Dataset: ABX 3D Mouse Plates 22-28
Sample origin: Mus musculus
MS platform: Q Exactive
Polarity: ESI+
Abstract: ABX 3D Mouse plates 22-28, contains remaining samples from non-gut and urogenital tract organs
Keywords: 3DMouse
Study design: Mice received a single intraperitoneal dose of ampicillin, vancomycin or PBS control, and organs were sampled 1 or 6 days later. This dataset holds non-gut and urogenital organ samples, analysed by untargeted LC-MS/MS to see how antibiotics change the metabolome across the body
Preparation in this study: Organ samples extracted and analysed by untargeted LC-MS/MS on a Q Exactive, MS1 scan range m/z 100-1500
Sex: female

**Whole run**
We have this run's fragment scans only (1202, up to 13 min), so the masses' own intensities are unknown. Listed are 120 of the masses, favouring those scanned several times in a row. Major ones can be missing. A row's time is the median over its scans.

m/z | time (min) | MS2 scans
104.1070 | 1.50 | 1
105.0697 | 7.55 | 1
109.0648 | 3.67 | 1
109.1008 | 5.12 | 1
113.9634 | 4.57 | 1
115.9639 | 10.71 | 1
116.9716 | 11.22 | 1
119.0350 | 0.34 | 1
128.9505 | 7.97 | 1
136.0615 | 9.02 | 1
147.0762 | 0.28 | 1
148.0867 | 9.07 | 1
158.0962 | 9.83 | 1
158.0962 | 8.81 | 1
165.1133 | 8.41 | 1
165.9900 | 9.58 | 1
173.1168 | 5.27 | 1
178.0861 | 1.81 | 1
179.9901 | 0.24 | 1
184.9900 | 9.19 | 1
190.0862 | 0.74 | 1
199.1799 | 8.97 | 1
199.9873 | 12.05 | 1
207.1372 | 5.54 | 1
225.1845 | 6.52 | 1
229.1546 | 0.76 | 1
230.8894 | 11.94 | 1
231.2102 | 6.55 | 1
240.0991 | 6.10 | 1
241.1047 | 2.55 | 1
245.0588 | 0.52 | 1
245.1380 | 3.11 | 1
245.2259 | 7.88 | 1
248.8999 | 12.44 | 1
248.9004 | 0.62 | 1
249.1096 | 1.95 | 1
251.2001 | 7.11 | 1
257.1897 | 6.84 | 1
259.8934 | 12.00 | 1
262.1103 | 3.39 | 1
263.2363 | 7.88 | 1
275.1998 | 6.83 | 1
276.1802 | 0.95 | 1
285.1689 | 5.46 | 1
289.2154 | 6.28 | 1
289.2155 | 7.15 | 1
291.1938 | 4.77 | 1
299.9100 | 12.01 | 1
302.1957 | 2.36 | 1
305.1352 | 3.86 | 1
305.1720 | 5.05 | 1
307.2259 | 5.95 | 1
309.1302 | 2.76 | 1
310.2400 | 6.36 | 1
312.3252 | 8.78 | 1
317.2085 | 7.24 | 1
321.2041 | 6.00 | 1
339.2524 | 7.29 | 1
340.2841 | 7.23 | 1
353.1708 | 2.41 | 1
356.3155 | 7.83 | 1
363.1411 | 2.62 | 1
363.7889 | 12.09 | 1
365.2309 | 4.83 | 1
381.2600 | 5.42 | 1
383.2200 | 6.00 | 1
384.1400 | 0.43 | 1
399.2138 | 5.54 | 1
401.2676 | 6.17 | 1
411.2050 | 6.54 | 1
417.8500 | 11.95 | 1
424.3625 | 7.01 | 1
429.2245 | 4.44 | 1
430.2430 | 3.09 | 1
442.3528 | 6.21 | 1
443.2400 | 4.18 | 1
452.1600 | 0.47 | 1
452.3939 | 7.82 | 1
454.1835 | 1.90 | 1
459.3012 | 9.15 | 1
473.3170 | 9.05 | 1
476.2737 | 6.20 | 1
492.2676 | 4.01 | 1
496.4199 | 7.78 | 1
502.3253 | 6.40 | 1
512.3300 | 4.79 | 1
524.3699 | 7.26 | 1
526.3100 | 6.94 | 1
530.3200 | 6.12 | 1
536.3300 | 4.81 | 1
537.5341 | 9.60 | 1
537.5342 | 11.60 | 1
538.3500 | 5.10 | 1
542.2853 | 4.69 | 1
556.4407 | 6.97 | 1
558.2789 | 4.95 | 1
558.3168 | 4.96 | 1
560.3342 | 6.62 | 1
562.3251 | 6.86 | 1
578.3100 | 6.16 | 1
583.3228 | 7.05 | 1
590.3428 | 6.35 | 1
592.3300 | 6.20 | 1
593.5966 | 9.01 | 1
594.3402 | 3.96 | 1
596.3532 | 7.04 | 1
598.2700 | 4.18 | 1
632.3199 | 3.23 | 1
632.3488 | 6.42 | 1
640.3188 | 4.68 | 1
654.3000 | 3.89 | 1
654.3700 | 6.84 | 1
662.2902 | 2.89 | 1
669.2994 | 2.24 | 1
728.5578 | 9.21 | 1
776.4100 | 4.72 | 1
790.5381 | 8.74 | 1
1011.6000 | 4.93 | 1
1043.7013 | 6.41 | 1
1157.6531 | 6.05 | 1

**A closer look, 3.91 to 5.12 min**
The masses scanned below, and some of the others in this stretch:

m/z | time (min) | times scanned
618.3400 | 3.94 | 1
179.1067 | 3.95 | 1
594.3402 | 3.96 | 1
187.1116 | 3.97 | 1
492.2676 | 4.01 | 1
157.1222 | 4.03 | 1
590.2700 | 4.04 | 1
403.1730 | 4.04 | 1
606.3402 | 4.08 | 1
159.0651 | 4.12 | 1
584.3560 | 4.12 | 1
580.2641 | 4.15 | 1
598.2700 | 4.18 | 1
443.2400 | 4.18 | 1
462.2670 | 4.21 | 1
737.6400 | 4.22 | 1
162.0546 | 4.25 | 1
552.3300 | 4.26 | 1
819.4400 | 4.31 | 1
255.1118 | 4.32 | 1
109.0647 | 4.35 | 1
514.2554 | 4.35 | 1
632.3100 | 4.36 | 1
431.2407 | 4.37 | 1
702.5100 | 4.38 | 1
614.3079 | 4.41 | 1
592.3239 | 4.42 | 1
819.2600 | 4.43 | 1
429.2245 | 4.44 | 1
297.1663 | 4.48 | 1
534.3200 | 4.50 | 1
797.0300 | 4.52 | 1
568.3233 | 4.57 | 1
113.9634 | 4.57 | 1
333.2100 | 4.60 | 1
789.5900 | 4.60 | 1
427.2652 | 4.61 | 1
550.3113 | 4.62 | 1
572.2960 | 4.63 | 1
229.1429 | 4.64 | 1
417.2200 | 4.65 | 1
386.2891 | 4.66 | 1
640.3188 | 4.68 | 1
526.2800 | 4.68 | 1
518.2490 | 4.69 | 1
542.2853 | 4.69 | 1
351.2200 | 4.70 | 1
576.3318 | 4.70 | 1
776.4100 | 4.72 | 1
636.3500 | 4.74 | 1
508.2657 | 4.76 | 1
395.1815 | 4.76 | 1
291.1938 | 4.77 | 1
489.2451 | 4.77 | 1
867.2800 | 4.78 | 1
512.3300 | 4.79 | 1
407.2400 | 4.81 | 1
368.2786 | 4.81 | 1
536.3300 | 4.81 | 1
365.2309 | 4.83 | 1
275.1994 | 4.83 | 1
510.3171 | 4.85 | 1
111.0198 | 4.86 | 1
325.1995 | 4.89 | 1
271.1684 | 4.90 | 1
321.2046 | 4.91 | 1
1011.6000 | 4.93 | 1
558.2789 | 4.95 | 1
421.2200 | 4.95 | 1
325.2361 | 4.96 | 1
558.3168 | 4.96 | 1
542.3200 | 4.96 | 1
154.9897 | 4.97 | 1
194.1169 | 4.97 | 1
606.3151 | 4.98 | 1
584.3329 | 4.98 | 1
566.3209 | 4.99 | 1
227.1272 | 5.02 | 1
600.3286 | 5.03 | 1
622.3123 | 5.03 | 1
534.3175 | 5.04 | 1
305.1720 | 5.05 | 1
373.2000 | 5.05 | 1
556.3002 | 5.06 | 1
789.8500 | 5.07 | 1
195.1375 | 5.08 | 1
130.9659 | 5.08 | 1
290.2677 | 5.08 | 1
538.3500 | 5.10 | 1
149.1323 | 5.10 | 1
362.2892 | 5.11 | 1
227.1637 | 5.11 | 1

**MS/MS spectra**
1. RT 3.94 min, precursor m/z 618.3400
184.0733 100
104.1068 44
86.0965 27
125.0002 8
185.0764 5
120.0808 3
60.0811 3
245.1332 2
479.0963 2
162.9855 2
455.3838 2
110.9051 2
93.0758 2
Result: Ion C30H53NO10P+, likely [M+H]+ of C30H52NO10P; structure open. (p = 0.74). Class: Glycerophospholipids.
Peak formulas, by exact mass: m/z 184.0733 C5H15NO4P+; m/z 125.0002 C2H6O4P+; m/z 104.1068 C5H14NO+; m/z 86.0965 C5H12N+

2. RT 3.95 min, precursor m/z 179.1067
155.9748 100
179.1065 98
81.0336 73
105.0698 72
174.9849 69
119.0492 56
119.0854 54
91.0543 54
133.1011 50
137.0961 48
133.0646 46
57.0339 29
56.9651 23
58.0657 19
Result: Composition C11H15O2+; not identified further. (p = 0.99).
Peak formulas, by exact mass: m/z 179.1065 precursor; m/z 137.0961 C9H13O+ loss of C2H2O; m/z 133.1011 C10H13+ loss of CH2O2; m/z 133.0646 C9H9O+ loss of C2H6O; m/z 119.0854 C9H11+ loss of C2H4O2; m/z 119.0492 C8H7O+ loss of C3H8O; m/z 105.0698 C8H9+ loss of C3H6O2; m/z 91.0543 C7H7+ loss of C4H8O2; m/z 81.0336 C5H5O+ loss of C6H10O; m/z 57.0339 C3H5O+

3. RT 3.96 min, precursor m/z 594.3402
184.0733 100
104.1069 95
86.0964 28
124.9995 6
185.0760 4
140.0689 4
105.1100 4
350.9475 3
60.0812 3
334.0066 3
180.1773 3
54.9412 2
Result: Tentative composition C28H53NO10P+. This scan alone may not settle the call. (p = 0.72).
Peak formulas, by exact mass: m/z 184.0733 C5H15NO4P+; m/z 124.9995 C2H6O4P+; m/z 104.1069 C5H14NO+; m/z 86.0964 C5H12N+

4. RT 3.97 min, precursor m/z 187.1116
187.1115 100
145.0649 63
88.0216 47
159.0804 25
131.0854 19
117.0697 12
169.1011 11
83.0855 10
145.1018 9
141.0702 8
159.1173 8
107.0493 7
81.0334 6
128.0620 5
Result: Composition C13H15O+; not identified further. (p = 0.99).
Peak formulas, by exact mass: m/z 187.1115 precursor; m/z 169.1011 C13H13+ loss of H2O; m/z 159.1173 C12H15+ loss of CO; m/z 159.0804 C11H11O+ loss of C2H4; m/z 145.1018 C11H13+ loss of C2H2O; m/z 145.0649 C10H9O+ loss of C3H6; m/z 141.0702 C11H9+ loss of C2H6O; m/z 131.0854 C10H11+ loss of C3H4O; m/z 117.0697 C9H9+ loss of C4H6O; m/z 107.0493 C7H7O+ loss of C6H8; m/z 83.0855 C6H11+; m/z 81.0334 C5H5O+

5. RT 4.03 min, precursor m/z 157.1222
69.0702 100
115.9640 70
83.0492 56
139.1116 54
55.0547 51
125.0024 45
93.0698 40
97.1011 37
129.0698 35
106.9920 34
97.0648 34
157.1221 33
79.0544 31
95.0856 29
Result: Ion C9H17O2+, likely [M+H]+ of C9H16O2; structure open. (p = 0.72).
Peak formulas, by exact mass: m/z 157.1221 precursor; m/z 139.1116 C9H15O+ loss of H2O; m/z 97.1011 C7H13+ loss of C2H4O2; m/z 97.0648 C6H9O+ loss of C3H8O; m/z 95.0856 C7H11+ loss of C2H6O2; m/z 93.0698 C7H9+; m/z 83.0492 C5H7O+ loss of C4H10O; m/z 79.0544 C6H7+; m/z 69.0702 C5H9+ loss of C4H8O2; m/z 55.0547 C4H7+
Chance of each structure for C9H16O2 [M+H]+: 10% Delta-nonalactone, CCCCC1CCCC(=O)O1; 90% none of these

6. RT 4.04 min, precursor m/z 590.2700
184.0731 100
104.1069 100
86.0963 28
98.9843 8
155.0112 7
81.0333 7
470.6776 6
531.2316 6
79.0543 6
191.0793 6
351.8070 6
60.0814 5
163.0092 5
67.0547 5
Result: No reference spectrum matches. No formula scored well. Small ions: 104.1069 C5H14NO+, 86.0963 C5H12N+, 81.0333 C5H5O+, 79.0543 C6H7+, 67.0547 C5H7+. Commonly read as 104.1069 (choline), though other structures fit.

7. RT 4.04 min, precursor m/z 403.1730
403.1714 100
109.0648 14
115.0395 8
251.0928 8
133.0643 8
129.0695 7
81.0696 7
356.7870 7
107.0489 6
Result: Tentative composition C20H28NaO7+. This scan alone may not settle the call. (p = 0.59).
Peak formulas, by exact mass: m/z 403.1714 precursor; m/z 133.0643 C9H9O+; m/z 129.0695 C10H9+; m/z 115.0395 C5H7O3+; m/z 109.0648 C7H9O+; m/z 107.0489 C7H7O+; m/z 81.0696 C6H9+

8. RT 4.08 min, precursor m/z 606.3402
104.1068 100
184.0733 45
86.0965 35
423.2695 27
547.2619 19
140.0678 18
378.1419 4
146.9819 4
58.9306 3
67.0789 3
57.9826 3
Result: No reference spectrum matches. No formula scored well. Small ions: 104.1068 C5H14NO+, 86.0965 C5H12N+. Commonly read as 104.1068 (choline), though other structures fit.

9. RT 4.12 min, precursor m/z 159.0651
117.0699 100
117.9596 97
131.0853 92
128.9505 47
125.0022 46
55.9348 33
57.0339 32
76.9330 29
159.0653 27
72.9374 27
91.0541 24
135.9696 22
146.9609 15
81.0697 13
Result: Tentative composition C7H11O4+. This scan alone may not settle the call. Much of the strong signal is not assigned to this ion.

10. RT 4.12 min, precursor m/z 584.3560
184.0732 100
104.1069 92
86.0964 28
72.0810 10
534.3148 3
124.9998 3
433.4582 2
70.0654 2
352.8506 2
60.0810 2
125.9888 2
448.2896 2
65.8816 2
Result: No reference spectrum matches. Ranked ion formulas (unconfirmed): C27H55NO10P+ 0.15. Small ions: 104.1069 C5H14NO+, 86.0964 C5H12N+, 72.0810 C4H10N+. Commonly read as 104.1069 (choline), though other structures fit.

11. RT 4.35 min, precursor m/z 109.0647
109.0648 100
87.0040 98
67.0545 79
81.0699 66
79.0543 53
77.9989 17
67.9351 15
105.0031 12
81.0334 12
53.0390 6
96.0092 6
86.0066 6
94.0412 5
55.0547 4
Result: Composition C7H9O+; not identified further. (p = 1.00).
Peak formulas, by exact mass: m/z 109.0648 precursor; m/z 81.0699 C6H9+ loss of CO; m/z 81.0334 C5H5O+ loss of C2H4; m/z 79.0543 C6H7+ loss of CH2O; m/z 67.0545 C5H7+ loss of C2H2O; m/z 55.0547 C4H7+ loss of C3H2O; m/z 53.0390 C4H5+ loss of C3H4O
Chance of each structure for C7H8O [M+H]+: 7% Benzyl alcohol, OCc1ccccc1; 4% 2-propenylfuran, CC=Cc1ccco1; 89% none of these

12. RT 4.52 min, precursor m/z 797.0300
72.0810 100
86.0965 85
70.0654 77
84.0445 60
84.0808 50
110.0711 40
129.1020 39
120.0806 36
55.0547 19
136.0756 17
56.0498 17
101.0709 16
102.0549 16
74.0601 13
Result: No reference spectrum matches. No formula scored well. Small ions: 136.0756 C8H10NO+, 129.1020 C6H13N2O+, 120.0806 C8H10N+, 110.0711 C5H8N3+, 102.0549 C4H8NO2+, 101.0709 C4H9N2O+, 86.0965 C5H12N+, 84.0808 C5H10N+, 84.0445 C4H6NO+, 74.0601 C3H8NO+, 72.0810 C4H10N+, 70.0654 C4H8N+, 56.0498 C3H6N+, 55.0547 C4H7+. Commonly read as 136.0756 (tyrosine immonium), 120.0806 (phenylalanine immonium), 110.0711 (histidine immonium), though other structures fit.

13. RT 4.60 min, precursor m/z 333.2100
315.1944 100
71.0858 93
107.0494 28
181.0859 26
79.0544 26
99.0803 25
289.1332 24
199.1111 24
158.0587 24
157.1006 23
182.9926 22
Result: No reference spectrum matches. No formula scored well. Small ions: 157.1006 C12H13+, 107.0494 C7H7O+, 99.0803 C6H11O+, 79.0544 C6H7+, 71.0858 C5H11+.

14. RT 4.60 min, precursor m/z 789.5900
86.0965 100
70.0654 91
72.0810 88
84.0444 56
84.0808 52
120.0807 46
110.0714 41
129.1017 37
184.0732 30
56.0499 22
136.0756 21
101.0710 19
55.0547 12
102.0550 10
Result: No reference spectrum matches. No formula scored well. Small ions: 136.0756 C8H10NO+, 129.1017 C6H13N2O+, 120.0807 C8H10N+, 110.0714 C5H8N3+, 102.0550 C4H8NO2+, 101.0710 C4H9N2O+, 86.0965 C5H12N+, 84.0808 C5H10N+, 84.0444 C4H6NO+, 72.0810 C4H10N+, 70.0654 C4H8N+, 56.0499 C3H6N+, 55.0547 C4H7+. Commonly read as 136.0756 (tyrosine immonium), 120.0807 (phenylalanine immonium), 110.0714 (histidine immonium), though other structures fit.

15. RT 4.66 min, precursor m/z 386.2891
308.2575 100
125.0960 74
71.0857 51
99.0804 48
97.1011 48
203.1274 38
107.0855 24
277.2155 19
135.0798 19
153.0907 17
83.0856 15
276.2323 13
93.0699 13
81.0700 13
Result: Tentative composition C21H40NO5+. Another ion of the same compound would help confirm this. (p = 0.61).
Peak formulas, by exact mass: m/z 308.2575 C19H34NO2+ loss of C2H6O3; m/z 277.2155 C18H29O2+; m/z 276.2323 C18H30NO+; m/z 203.1274 C10H19O4+; m/z 153.0907 C9H13O2+; m/z 135.0798 C9H11O+; m/z 125.0960 C8H13O+; m/z 107.0855 C8H11+; m/z 99.0804 C6H11O+; m/z 97.1011 C7H13+; m/z 93.0699 C7H9+; m/z 83.0856 C6H11+; m/z 81.0700 C6H9+; m/z 71.0857 C5H11+

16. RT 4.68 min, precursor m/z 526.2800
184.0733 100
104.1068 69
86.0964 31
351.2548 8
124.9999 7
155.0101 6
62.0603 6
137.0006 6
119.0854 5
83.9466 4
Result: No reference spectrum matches. No formula scored well. Small ions: 104.1068 C5H14NO+, 86.0964 C5H12N+, 62.0603 C2H8NO+. Commonly read as 104.1068 (choline), though other structures fit.

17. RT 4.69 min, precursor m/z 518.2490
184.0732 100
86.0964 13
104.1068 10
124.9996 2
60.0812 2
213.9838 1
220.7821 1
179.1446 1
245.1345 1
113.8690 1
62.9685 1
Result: Tentative composition C24H41NO9P+. (p = 0.69). Class: Glycerophospholipids.
Peak formulas, by exact mass: m/z 184.0732 C5H15NO4P+; m/z 104.1068 C5H14NO+; m/z 86.0964 C5H12N+

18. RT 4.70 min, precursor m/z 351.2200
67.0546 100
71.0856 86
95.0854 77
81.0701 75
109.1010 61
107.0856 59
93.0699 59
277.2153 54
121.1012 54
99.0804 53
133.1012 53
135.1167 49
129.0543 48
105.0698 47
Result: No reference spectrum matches. Ranked ion formulas (unconfirmed): C17H35O5S+ 0.23. Small ions: 135.1167 C10H15+, 133.1012 C10H13+, 129.0543 C6H9O3+, 121.1012 C9H13+, 109.1010 C8H13+, 107.0856 C8H11+, 105.0698 C8H9+, 99.0804 C6H11O+, 95.0854 C7H11+, 93.0699 C7H9+, 81.0701 C6H9+, 71.0856 C5H11+, 67.0546 C5H7+.

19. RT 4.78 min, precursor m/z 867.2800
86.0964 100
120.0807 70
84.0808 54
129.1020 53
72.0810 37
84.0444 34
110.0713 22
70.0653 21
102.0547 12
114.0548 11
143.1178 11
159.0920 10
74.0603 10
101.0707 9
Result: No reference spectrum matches. No formula scored well. Small ions: 159.0920 C10H11N2+, 143.1178 C7H15N2O+, 129.1020 C6H13N2O+, 120.0807 C8H10N+, 114.0548 C5H8NO2+, 110.0713 C5H8N3+, 102.0547 C4H8NO2+, 101.0707 C4H9N2O+, 86.0964 C5H12N+, 84.0808 C5H10N+, 84.0444 C4H6NO+, 74.0603 C3H8NO+, 72.0810 C4H10N+, 70.0653 C4H8N+. Commonly read as 120.0807 (phenylalanine immonium), 110.0713 (histidine immonium), 84.0808 (lysine or pipecolate immonium), though other structures fit.

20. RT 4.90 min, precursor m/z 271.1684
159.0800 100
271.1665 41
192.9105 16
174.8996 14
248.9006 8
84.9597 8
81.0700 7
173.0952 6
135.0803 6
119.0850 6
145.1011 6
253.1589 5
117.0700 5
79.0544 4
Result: Composition C18H23O2+; not identified further. (p = 0.95). Class: Steroids and steroid derivatives.
Peak formulas, by exact mass: m/z 271.1665 precursor; m/z 253.1589 C18H21O+ loss of H2O; m/z 173.0952 C12H13O+ loss of C6H10O; m/z 159.0800 C11H11O+; m/z 145.1011 C11H13+; m/z 135.0803 C9H11O+; m/z 119.0850 C9H11+; m/z 117.0700 C9H9+; m/z 81.0700 C6H9+; m/z 79.0544 C6H7+
Chance of each structure: 27% Estrone, CC12CCC3c4ccc(O)cc4CCC3C1CCC2=O as [M+H]+; 10% CC12CCC3c4ccc(O)cc4CCC3C1CC1OC12 as [M+H]+; 5% Estriol, CC12CCC3c4ccc(O)cc4CCC3C1CC(O)C2O as [M+H-H2O]+; 4% COc1ccc2c(c1)CCC1C2CCC2(C)C(O)OCC12 as [M+H-H2O]+; 54% none of these

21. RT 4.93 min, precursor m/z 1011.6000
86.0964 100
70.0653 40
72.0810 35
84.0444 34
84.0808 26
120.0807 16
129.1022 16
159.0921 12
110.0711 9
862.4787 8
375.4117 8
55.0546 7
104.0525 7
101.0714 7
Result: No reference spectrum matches. No formula scored well. Small ions: 159.0921 C10H11N2+, 129.1022 C6H13N2O+, 120.0807 C8H10N+, 110.0711 C5H8N3+, 101.0714 C4H9N2O+, 86.0964 C5H12N+, 84.0808 C5H10N+, 84.0444 C4H6NO+, 72.0810 C4H10N+, 70.0653 C4H8N+, 55.0546 C4H7+. Commonly read as 120.0807 (phenylalanine immonium), 86.0964 (leucine or isoleucine immonium), 84.0808 (lysine or pipecolate immonium), though other structures fit.

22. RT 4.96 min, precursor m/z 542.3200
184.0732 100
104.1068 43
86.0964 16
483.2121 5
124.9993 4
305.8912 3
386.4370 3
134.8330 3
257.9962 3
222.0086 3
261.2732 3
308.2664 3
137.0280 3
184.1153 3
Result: Probably LPC 20:5, C28H48NO7P, as [M+H]+. (p = 0.80).
Peak formulas, by exact mass: m/z 184.0732 C5H15NO4P+; m/z 124.9993 C2H6O4P+; m/z 104.1068 C5H14NO+; m/z 86.0964 C5H12N+

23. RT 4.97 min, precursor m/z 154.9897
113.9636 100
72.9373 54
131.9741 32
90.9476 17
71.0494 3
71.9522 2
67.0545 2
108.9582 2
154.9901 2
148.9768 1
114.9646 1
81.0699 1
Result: Likely inorganic or metal-containing ion. (p = 0.80)

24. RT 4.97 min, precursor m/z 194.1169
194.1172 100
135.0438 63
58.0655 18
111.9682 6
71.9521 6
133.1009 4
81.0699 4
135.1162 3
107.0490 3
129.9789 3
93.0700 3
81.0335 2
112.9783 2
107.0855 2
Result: Ion C11H16NO2+, likely [M]+ of C11H16NO2; structure open. (p = 0.78).
Peak formulas, by exact mass: m/z 194.1172 precursor; m/z 135.1162 C10H15+ loss of CHNO2; m/z 135.0438 C8H7O2+ loss of C3H9N; m/z 133.1009 C10H13+ loss of CH3NO2; m/z 107.0490 C7H7O+ loss of C4H9NO; m/z 93.0700 C7H9+; m/z 81.0699 C6H9+; m/z 58.0655 C3H8N+
Chance of each structure for C11H16NO2 [M]+: 48% (4-carboxyphenyl)methyl-trimethylazanium, C[N+](C)(C)Cc1ccc(C(=O)O)cc1; 3% (3-carboxyphenyl)methyl-trimethylazanium, C[N+](C)(C)Cc1cccc(C(=O)O)c1; 49% none of these

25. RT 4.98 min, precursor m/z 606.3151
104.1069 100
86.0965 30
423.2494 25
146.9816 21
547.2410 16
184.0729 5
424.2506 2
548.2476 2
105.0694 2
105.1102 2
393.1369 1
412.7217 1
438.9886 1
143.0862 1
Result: Tentatively the lipid LPC 22:6;O (C30H50NO8P, [M+Na]+). (p = 0.58).
Peak formulas, by exact mass: m/z 547.2410 C27H41NaO8P+ loss of C3H9N; m/z 146.9816 C2H5NaO4P+; m/z 104.1069 C5H14NO+; m/z 86.0965 C5H12N+

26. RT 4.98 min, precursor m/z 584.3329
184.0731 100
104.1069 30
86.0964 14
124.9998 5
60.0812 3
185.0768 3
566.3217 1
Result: Elutes with scan 25, and together they fit one molecule, C30H50NO8P, as [M+Na]+ there and [M+H]+ here. Tentatively the lipid LPC 22:6;O (C30H50NO8P, [M+H]+). (p = 0.58).
Peak formulas, by exact mass: m/z 184.0731 C5H15NO4P+; m/z 124.9998 C2H6O4P+; m/z 104.1069 C5H14NO+; m/z 86.0964 C5H12N+

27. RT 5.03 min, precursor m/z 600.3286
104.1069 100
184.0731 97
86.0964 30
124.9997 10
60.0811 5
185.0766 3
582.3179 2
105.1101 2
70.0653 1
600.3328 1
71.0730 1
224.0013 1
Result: Ion C30H51NO9P+, likely [M+H]+ of C30H50NO9P; structure open. (p = 0.73). Class: Glycerophospholipids.
Peak formulas, by exact mass: m/z 600.3328 precursor; m/z 184.0731 C5H15NO4P+; m/z 124.9997 C2H6O4P+; m/z 104.1069 C5H14NO+; m/z 86.0964 C5H12N+; m/z 60.0811 C3H10N+

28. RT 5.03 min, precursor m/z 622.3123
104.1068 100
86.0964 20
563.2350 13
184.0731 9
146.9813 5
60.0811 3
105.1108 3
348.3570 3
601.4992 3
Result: Comes out with scan 27, and the two masses fit one molecule, C30H50NO9P, as [M+H]+ there and [M+Na]+ here. Tentatively the lipid PC 22:5;O (C30H50NO9P, [M+Na]+). (p = 0.63).
Peak formulas, by exact mass: m/z 146.9813 C2H5NaO4P+; m/z 104.1068 C5H14NO+; m/z 86.0964 C5H12N+

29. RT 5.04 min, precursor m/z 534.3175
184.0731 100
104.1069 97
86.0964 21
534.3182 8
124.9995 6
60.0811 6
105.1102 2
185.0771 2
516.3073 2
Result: Probably PC 18:2, C26H48NO8P, as [M+H]+. (p = 0.88).
Peak formulas, by exact mass: m/z 534.3182 precursor; m/z 184.0731 C5H15NO4P+; m/z 124.9995 C2H6O4P+; m/z 104.1069 C5H14NO+; m/z 86.0964 C5H12N+; m/z 60.0811 C3H10N+

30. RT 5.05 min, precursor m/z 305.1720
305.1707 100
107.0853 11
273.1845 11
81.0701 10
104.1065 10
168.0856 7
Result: Tentative composition C16H26NaO4+. Another ion of the same compound would help confirm this.

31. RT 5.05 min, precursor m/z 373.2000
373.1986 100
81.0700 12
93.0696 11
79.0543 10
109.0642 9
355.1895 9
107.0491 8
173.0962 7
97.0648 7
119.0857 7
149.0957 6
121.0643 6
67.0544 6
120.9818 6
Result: Composition C22H29O5+; not identified further. (p = 0.99).
Peak formulas, by exact mass: m/z 373.1986 precursor; m/z 355.1895 C22H27O4+ loss of H2O; m/z 173.0962 C12H13O+; m/z 149.0957 C10H13O+; m/z 121.0643 C8H9O+; m/z 119.0857 C9H11+; m/z 109.0642 C7H9O+; m/z 107.0491 C7H7O+; m/z 97.0648 C6H9O+; m/z 93.0696 C7H9+; m/z 81.0700 C6H9+; m/z 79.0543 C6H7+; m/z 67.0544 C5H7+

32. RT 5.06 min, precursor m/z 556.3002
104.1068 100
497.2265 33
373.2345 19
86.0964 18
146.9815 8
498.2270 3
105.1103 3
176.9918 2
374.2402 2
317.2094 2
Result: Appears at about the same time as scan 29, and together they fit one molecule, C26H48NO8P, as [M+H]+ there and [M+Na]+ here. The ion is then C26H48NNaO8P+.
Peak formulas, by exact mass: m/z 497.2265 C23H39NaO8P+ loss of C3H9N; m/z 146.9815 C2H5NaO4P+; m/z 104.1068 C5H14NO+; m/z 86.0964 C5H12N+
Chance of each structure for C26H48NO8P [M+Na]+: 12% CCCCCc1oc(CCCCCCC(=O)OCC(O)COP(=O)([O-])OCC[N+](C)(C)C)c(C)c1C (in silico); 5% CCCCCc1oc(CCCCCCC(=O)OC(CO)COP(=O)([O-])OCC[N+](C)(C)C)c(C)c1C (in silico); 83% none of these

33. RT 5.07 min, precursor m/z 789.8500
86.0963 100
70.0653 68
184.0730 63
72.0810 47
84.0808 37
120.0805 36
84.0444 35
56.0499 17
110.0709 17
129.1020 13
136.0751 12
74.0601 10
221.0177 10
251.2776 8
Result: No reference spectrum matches. No formula scored well. Small ions: 136.0751 C8H10NO+, 129.1020 C6H13N2O+, 120.0805 C8H10N+, 110.0709 C5H8N3+, 86.0963 C5H12N+, 84.0808 C5H10N+, 84.0444 C4H6NO+, 74.0601 C3H8NO+, 72.0810 C4H10N+, 70.0653 C4H8N+, 56.0499 C3H6N+. Commonly read as 120.0805 (phenylalanine immonium), 110.0709 (histidine immonium), 84.0808 (lysine or pipecolate immonium), though other structures fit.

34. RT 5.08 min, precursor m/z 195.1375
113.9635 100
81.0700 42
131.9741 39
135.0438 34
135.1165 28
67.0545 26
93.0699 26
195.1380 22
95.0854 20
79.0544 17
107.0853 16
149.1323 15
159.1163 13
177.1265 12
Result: Composition C12H19O2+; not identified further. (p = 1.00).
Peak formulas, by exact mass: m/z 195.1380 precursor; m/z 177.1265 C12H17O+ loss of H2O; m/z 159.1163 C12H15+ loss of 2 H2O; m/z 149.1323 C11H17+ loss of CH2O2; m/z 135.1165 C10H15+ loss of C2H4O2; m/z 107.0853 C8H11+ loss of C4H8O2; m/z 95.0854 C7H11+; m/z 93.0699 C7H9+; m/z 81.0700 C6H9+; m/z 79.0544 C6H7+; m/z 67.0545 C5H7+

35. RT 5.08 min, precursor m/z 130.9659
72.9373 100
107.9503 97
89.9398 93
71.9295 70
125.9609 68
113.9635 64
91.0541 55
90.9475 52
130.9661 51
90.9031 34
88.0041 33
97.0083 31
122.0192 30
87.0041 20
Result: Probably not a sample metabolite as such: iron adduct ion, FeC2H5NO2+. (p = 0.97)

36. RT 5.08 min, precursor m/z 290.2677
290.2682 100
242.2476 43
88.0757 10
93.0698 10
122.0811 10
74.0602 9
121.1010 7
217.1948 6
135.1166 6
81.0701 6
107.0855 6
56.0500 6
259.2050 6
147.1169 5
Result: Tentative composition C16H36NO3+. This scan alone may not settle the call. (p = 0.79).
Peak formulas, by exact mass: m/z 290.2682 precursor; m/z 242.2476 C15H32NO+ loss of CH4O2; m/z 147.1169 C11H15+; m/z 135.1166 C10H15+; m/z 122.0811 C4H12NO3+; m/z 121.1010 C9H13+; m/z 107.0855 C8H11+; m/z 93.0698 C7H9+; m/z 88.0757 C4H10NO+; m/z 81.0701 C6H9+; m/z 74.0602 C3H8NO+; m/z 56.0500 C3H6N+

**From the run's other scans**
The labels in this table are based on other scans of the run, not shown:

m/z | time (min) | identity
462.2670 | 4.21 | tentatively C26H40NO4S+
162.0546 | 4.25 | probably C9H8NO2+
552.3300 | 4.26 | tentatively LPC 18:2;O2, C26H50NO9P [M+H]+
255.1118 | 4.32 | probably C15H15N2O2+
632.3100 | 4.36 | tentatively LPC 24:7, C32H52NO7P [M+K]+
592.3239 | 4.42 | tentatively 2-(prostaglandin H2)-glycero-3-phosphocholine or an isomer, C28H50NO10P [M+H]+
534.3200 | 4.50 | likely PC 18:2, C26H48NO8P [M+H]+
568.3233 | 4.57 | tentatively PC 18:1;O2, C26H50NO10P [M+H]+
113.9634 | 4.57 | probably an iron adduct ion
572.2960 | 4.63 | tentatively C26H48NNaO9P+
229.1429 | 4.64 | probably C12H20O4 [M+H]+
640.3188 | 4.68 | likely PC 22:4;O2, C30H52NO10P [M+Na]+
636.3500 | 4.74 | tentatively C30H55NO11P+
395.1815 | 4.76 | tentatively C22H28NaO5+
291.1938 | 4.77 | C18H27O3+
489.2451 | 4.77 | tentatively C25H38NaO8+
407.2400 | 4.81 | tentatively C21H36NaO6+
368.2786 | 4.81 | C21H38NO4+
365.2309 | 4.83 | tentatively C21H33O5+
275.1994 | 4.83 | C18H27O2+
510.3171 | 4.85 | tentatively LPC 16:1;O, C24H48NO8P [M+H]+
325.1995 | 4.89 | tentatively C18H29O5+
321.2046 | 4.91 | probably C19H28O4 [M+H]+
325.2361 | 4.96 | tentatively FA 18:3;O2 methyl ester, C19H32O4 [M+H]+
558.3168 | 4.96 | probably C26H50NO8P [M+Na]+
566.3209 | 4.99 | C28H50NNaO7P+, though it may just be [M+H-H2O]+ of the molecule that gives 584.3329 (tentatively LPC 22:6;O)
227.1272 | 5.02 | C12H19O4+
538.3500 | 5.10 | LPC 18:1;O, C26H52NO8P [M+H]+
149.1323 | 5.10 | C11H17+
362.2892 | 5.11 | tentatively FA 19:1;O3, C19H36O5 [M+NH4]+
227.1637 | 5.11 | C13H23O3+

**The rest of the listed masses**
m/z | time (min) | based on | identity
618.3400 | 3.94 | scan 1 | probably C30H52NO10P [M+H]+
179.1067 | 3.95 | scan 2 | C11H15O2+
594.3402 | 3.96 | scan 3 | tentatively C28H53NO10P+
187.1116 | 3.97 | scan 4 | C13H15O+
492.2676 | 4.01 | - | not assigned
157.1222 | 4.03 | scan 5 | probably C9H16O2 [M+H]+
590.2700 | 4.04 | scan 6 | not assigned
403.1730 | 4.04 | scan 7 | tentatively C20H28NaO7+
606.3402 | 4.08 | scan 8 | not assigned
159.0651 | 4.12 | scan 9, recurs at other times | tentatively C7H11O4+ (the spectrum may be mixed) (perhaps background, or a peak's tail)
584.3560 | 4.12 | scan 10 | not assigned
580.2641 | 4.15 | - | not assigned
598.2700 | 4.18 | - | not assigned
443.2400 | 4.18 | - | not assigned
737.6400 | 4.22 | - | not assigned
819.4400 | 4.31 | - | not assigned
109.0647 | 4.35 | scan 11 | C7H9O+
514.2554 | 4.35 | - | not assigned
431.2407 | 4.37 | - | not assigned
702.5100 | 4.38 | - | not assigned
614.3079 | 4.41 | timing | probably [M+Na]+ of the molecule that gives 592.3239 (C28H50NO10P)
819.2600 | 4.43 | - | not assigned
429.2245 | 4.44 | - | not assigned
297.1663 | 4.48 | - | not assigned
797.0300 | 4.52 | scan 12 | not assigned
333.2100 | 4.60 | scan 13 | not assigned
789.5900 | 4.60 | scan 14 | not assigned
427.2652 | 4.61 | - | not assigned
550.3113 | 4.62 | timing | probably [M+H-H2O]+ of the molecule that gives 568.3233 (tentatively PC 18:1;O2)
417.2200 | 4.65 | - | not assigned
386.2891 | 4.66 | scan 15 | tentatively C21H40NO5+
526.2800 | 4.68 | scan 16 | not assigned
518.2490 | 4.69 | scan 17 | tentatively C24H41NO9P+
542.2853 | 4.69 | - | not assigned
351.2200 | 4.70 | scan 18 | not assigned
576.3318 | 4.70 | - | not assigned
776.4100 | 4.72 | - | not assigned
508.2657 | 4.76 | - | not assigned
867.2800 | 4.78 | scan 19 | not assigned
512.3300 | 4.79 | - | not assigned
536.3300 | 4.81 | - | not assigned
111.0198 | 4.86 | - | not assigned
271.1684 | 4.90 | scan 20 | C18H23O2+
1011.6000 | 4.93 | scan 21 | not assigned
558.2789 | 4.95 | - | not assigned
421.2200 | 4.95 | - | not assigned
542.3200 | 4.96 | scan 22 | likely LPC 20:5, C28H48NO7P [M+H]+
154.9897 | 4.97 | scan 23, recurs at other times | probably an inorganic or metal-containing ion (perhaps background, or a peak's tail)
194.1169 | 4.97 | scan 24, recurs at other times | probably C11H16NO2 [M]+ (perhaps background, or a peak's tail)
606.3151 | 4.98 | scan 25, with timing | probably [M+Na]+ of the molecule that gives 584.3329 (tentatively LPC 22:6;O)
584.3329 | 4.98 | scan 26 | tentatively LPC 22:6;O, C30H50NO8P [M+H]+
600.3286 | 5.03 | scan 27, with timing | probably [M+H]+ of the molecule that gives 622.3123 (tentatively PC 22:5;O)
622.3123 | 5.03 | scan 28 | tentatively PC 22:5;O, C30H50NO9P [M+Na]+
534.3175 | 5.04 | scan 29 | likely PC 18:2, C26H48NO8P [M+H]+
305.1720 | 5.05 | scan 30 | tentatively C16H26NaO4+
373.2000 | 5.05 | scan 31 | C22H29O5+
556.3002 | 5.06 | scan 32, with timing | probably [M+Na]+ of the molecule that gives 534.3175 (likely PC 18:2)
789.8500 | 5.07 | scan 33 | not assigned
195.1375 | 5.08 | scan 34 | C12H19O2+
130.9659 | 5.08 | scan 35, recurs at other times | probably an iron adduct ion (perhaps background, or a peak's tail)
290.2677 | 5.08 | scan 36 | tentatively C16H36NO3+

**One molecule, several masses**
- At 4.42 min, 2 masses probably come from one molecule, tentatively 2-(prostaglandin H2)-glycero-3-phosphocholine or an isomer (C28H50NO10P): 592.3239 [M+H]+ and 614.3079 [M+Na]+.
- At 4.57 min, 2 masses probably come from one molecule, tentatively PC 18:1;O2 (C26H50NO10P): 568.3233 [M+H]+ and 550.3113 [M+H-H2O]+.
- At 4.98 min, 2 masses probably come from one molecule, tentatively LPC 22:6;O (C30H50NO8P): 584.3329 [M+H]+ and 606.3151 [M+Na]+.
- At 5.03 min, 2 masses probably come from one molecule, tentatively PC 22:5;O (C30H50NO9P): 622.3123 [M+Na]+ and 600.3286 [M+H]+.
- At 5.04 min, 2 masses probably come from one molecule, likely PC 18:2 (C26H48NO8P): 534.3175 [M+H]+ and 556.3002 [M+Na]+.